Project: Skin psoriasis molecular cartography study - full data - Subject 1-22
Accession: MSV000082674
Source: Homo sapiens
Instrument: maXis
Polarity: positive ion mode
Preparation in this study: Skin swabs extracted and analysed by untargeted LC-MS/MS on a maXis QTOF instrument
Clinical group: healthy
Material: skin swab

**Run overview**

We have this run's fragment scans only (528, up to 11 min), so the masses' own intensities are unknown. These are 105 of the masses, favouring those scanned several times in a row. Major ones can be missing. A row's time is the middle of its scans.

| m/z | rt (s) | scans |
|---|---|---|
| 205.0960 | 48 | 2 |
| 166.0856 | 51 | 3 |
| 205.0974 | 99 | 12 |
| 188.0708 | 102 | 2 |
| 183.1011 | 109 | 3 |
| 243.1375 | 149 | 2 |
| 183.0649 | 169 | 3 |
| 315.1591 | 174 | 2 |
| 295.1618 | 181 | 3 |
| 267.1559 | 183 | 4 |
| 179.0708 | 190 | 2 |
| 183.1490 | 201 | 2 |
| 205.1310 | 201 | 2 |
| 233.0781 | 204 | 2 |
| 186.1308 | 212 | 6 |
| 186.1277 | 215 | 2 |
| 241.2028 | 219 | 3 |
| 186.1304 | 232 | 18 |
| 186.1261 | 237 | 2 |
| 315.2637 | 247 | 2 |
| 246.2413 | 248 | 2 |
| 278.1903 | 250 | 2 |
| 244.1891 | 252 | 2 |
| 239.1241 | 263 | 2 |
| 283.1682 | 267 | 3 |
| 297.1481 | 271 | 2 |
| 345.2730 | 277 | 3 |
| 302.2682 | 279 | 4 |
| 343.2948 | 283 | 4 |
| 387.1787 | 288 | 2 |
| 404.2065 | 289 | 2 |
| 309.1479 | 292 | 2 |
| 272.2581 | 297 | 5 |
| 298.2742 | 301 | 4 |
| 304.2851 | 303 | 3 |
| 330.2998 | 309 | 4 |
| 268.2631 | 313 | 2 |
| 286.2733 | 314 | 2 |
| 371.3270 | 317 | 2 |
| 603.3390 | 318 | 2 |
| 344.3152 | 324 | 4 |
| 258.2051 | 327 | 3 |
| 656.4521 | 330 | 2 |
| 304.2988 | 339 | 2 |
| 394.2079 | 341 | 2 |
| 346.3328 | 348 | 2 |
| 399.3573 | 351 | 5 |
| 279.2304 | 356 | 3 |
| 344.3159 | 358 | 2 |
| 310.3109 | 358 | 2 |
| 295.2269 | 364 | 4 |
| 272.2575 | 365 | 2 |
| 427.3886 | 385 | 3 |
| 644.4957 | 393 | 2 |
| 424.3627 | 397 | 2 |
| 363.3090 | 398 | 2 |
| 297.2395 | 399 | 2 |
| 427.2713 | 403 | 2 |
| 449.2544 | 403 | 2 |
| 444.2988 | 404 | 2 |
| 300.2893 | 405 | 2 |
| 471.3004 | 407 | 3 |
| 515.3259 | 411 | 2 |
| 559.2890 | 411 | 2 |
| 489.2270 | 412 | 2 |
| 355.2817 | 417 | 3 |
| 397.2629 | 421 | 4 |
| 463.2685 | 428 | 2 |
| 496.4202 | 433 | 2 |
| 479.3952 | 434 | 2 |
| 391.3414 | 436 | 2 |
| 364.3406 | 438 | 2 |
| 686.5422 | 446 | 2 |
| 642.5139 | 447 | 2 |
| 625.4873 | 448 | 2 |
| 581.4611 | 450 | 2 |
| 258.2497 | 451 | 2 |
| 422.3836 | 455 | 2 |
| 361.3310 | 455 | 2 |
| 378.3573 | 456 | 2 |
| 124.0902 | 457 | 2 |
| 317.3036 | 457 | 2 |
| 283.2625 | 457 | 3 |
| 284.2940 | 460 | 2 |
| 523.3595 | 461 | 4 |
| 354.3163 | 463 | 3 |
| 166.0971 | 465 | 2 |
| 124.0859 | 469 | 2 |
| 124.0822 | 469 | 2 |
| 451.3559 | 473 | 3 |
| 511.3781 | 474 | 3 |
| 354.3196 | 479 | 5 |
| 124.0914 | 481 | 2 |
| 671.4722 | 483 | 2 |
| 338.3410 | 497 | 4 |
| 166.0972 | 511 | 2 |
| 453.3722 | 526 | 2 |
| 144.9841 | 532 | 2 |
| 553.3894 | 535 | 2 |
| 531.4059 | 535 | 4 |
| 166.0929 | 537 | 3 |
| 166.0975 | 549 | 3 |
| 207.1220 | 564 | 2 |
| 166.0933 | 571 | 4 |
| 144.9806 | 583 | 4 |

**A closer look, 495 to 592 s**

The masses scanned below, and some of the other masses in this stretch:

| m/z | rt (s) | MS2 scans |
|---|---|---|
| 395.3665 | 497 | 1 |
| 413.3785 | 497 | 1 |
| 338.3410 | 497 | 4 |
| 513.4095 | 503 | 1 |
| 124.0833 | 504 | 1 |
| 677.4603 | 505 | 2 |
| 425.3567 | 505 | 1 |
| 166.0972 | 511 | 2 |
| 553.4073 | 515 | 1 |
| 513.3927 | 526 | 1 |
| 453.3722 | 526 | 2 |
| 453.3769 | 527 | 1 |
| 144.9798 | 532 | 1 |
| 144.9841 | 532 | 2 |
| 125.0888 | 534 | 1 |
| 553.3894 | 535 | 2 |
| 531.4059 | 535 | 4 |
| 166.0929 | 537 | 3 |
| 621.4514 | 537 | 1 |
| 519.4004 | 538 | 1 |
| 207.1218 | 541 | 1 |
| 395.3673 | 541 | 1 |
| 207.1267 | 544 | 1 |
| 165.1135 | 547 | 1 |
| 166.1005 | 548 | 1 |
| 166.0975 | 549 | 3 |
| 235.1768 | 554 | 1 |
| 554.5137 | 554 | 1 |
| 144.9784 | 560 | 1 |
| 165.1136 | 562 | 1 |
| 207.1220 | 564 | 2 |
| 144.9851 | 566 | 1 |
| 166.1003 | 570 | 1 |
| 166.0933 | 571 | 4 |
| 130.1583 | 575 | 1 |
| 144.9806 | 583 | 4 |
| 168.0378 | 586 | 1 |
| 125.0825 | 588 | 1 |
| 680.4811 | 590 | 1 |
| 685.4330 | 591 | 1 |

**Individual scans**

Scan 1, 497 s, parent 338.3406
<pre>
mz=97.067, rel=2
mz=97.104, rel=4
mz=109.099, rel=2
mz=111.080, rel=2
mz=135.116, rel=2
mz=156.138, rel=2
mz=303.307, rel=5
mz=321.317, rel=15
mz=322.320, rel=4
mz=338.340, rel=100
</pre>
Likely the lipid FA 22:1 amide (C22H43NO, [M+H]+).

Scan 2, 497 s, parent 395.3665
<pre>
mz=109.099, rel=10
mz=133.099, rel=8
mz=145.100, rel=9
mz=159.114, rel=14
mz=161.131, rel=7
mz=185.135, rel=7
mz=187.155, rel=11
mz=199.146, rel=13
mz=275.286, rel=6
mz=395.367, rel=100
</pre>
Ion formula probably C29H47+.

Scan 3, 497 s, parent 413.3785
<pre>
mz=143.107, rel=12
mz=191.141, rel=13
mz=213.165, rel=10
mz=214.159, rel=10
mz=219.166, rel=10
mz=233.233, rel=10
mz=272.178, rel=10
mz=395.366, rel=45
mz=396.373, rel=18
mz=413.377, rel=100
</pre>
The ion is C29H49O+.

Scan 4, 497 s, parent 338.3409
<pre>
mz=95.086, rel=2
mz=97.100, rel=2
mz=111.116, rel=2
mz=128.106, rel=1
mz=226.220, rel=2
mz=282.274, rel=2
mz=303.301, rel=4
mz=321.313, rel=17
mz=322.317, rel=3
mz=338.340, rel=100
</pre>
The ion is C22H44NO+. Class: Fatty Acyls.
Peaks:
95.086 C7H11+
97.100 C7H13+
111.116 C8H15+
128.106 C7H14NO+
321.313 C22H41O+ (loss of NH3)
338.340 C22H44NO+ (precursor)

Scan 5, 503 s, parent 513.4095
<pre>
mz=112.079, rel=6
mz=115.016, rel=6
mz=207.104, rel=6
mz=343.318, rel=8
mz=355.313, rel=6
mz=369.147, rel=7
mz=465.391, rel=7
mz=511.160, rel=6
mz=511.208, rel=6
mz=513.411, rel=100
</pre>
Ion formula probably C28H58NaO6+. Another ion of the same compound would help confirm this.

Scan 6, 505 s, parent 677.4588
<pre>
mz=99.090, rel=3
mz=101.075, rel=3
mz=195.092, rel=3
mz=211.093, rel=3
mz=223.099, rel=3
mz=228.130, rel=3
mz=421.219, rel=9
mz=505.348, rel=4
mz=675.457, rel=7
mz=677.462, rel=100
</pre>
Ion formula probably C37H66NaO9+. Another ion of the same compound would help confirm this.

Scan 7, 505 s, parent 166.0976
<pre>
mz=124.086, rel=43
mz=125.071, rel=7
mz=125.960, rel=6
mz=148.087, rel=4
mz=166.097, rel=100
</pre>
Ion C8H12N3O+, likely [M+H]+ of C8H11N3O; structure open.
Peaks:
124.086 C6H10N3+ (loss of C2H2O)
125.071 C6H9N2O+ (loss of C2H3N)
148.087 C8H10N3+ (loss of H2O)
166.097 C8H12N3O+ (precursor)

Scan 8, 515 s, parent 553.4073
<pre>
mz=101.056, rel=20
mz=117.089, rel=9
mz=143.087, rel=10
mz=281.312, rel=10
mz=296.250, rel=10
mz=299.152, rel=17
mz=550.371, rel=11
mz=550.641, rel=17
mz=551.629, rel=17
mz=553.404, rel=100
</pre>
By mass alone: 143.087 C11H11+.

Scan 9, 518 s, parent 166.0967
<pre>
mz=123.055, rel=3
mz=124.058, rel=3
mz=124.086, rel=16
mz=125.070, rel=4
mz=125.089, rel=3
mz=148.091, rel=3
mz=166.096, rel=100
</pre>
Losses from the precursor: C2H2O to 124.086. Ranked ion formulas (unconfirmed): C8H12N3O+ 0.28.

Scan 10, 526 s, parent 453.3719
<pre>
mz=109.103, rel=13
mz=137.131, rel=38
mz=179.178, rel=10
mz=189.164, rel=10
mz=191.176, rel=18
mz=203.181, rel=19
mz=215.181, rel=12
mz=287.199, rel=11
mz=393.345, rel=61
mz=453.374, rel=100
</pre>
The ion is C31H49O2+. Possibly formed in the source.

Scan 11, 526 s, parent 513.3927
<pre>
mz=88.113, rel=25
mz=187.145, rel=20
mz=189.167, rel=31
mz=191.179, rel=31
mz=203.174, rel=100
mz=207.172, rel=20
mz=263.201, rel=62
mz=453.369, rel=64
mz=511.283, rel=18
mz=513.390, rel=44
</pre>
The ion is C33H53O4+. Some main peaks are unassigned, so the spectrum may be mixed.

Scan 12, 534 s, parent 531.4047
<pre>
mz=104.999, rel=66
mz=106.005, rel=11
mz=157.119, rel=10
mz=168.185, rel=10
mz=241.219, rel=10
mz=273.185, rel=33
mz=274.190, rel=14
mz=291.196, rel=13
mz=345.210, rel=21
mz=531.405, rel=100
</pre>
Ion formula probably C30H59O5S+.

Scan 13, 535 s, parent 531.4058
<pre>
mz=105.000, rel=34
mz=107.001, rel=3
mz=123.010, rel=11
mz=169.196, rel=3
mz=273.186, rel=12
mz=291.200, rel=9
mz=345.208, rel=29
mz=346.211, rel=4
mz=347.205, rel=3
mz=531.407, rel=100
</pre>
Level 3: C30H58O5S | [M+H]+ | CCCCCCCCCCCCOC(=O)CCSCCC(=O)OCCCCCCC(O)CCCCC or isomer Branching and double-bond position are not determined by this spectrum.
Peaks:
105.000 C3H5O2S+
123.010 C3H7O3S+
169.196 C12H25+
273.186 C18H25O2+
291.200 C15H31O3S+
345.208 C18H33O4S+ (loss of C12H26O)
531.407 C30H59O5S+ (precursor)

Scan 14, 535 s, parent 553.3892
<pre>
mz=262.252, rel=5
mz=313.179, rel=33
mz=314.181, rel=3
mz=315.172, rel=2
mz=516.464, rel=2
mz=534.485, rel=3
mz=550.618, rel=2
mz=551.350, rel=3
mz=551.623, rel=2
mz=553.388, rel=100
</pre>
Appears at about the same time as scan 13, and together they fit one molecule, C30H58O5S, as [M+H]+ there and [M+Na]+ here. From this scan alone: Tentatively vitamin e succinate, Cc1c(C)c2c(c(C)c1OC(=O)CCC(=O)O)CCC(C)(CCCC(C)CCCC(C)CCCC(C)C)O2 or a related isomer (C33H54O5, [M+Na]+). Class: Prenol lipids. A better scan would help confirm this.

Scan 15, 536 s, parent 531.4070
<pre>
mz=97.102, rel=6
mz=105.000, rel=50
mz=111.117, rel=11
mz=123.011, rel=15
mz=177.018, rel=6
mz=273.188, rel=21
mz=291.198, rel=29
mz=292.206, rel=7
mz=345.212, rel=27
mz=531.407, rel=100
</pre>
Ion C30H59O5S+, likely [M+H]+ of C30H58O5S; structure open. Class: Carboxylic acids and derivatives.
Peaks:
97.102 C7H13+
105.000 C3H5O2S+
111.117 C8H15+
123.011 C3H7O3S+
273.188 C15H29O2S+
291.198 C15H31O3S+
531.407 C30H59O5S+ (precursor)
Possible structures for C30H58O5S [M+H]+ (probability):
0.21 Didodecyl 3,3'-sulphinylbispropionate, CCCCCCCCCCCCOC(=O)CC[S+]([O-])CCC(=O)OCCCCCCCCCCCC
0.12 CCCCCCCCCCCCOC(=O)CCSCCC(=O)OCCCCCCC(O)CCCCC
0.67 other

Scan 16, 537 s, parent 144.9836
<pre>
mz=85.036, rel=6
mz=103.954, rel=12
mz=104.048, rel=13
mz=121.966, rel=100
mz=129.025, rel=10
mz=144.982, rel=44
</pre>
Ion formula probably C5H2N2NaS+. A better scan would help confirm this. Some main peaks are unassigned, so the spectrum may be mixed.

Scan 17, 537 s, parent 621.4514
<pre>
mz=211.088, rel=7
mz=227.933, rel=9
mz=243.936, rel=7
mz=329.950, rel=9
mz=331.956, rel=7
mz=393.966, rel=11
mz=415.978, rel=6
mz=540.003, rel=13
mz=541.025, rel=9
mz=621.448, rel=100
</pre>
Ion formula probably C38H62NaO5+. Another ion of the same compound would help confirm this.

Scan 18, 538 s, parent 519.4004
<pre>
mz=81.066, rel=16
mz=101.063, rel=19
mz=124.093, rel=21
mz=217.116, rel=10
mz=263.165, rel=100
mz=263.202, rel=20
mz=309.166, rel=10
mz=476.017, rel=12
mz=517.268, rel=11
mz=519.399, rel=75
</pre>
Ion C30H56NaO5+, likely [M+Na]+ of C30H56O5; structure open. Class: Fatty Acyls. A better scan would help confirm this.
Peaks:
263.165 C16H23O3+
263.202 C17H27O2+
309.166 C15H26NaO5+
519.399 C30H56NaO5+ (precursor)

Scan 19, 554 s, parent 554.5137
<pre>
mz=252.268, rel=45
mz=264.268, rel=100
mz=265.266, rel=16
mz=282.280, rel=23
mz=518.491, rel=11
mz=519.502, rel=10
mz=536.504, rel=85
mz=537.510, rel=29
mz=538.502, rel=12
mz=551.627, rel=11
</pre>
Ion C34H68NO4+, likely [M+H]+ of C34H67NO4; structure open. Class: Organooxygen compounds.
Peaks:
252.268 C17H34N+
264.268 C18H34N+
282.280 C18H36NO+
518.491 C34H64NO2+ (loss of 2 H2O)
536.504 C34H66NO3+ (loss of H2O)

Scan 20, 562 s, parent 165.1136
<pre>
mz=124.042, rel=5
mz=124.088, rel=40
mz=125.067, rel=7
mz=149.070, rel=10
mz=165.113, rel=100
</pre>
The ion is C8H13N4+.
Peaks:
124.088 C6H10N3+ (loss of C2H3N)
165.113 C8H13N4+ (precursor)

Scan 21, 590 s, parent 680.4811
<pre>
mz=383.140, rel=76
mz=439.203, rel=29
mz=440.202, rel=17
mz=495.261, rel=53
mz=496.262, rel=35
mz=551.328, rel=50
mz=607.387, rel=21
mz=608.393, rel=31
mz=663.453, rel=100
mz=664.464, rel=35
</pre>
The ion is C42H67NO4P+. Class: Organic phosphoric acids and derivatives.
Peaks:
383.140 C22H24O4P+
439.203 C26H32O4P+
496.262 C29H39NO4P+ (loss of C13H28)
551.328 C34H48O4P+ (loss of C8H19N)
607.387 C38H56O4P+ (loss of C4H11N)
663.453 C42H64O4P+ (loss of NH3)
664.464 C42H65O4P+•

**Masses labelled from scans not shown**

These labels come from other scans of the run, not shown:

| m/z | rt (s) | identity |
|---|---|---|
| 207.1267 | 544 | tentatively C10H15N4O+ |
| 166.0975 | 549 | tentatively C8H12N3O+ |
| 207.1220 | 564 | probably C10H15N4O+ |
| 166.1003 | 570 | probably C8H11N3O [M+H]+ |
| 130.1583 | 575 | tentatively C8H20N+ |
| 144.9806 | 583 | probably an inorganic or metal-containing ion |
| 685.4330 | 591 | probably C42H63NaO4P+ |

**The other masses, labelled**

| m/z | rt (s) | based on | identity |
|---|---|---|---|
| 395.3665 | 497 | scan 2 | tentatively C29H47+ |
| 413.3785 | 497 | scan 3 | probably C29H49O+ |
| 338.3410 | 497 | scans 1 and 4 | likely FA 22:1 amide, C22H43NO [M+H]+, usually a lab contaminant |
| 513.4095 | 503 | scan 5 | tentatively C28H58NaO6+ |
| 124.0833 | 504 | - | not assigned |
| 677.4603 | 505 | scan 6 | tentatively C37H66NaO9+ |
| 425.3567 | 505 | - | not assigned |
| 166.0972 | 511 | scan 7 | probably C8H11N3O [M+H]+ |
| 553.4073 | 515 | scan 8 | not assigned |
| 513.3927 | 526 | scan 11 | probably C33H53O4+ (the spectrum may be mixed) |
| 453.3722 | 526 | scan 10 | probably C31H49O2+ |
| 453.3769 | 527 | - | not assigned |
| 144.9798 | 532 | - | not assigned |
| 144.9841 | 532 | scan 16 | tentatively C5H2N2NaS+ (the spectrum may be mixed) |
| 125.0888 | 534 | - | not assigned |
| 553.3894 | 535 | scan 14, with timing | tentatively vitamin e succinate or an isomer, C33H54O5 [M+Na]+, though it may just be [M+Na]+ of the molecule that gives 531.4059 (tentatively CCCCCCCCCCCCOC(=O)CCSCCC(=O)OCCCCCCC(O)CCCCC or an isomer), usually a lab contaminant |
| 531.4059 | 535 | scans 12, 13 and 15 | tentatively CCCCCCCCCCCCOC(=O)CCSCCC(=O)OCCCCCCC(O)CCCCC or an isomer, C30H58O5S [M+H]+, usually a lab contaminant |
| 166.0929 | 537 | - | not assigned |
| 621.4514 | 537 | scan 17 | tentatively C38H62NaO5+ |
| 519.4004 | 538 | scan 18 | probably C30H56O5 [M+Na]+ |
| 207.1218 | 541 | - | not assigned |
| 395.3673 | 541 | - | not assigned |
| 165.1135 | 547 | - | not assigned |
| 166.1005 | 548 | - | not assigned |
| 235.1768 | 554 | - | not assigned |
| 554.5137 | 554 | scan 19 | probably C34H67NO4 [M+H]+ |
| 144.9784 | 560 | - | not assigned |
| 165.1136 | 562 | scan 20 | C8H13N4+ |
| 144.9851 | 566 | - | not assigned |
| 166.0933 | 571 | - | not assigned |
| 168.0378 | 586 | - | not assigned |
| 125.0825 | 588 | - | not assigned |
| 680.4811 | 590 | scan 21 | C42H67NO4P+ |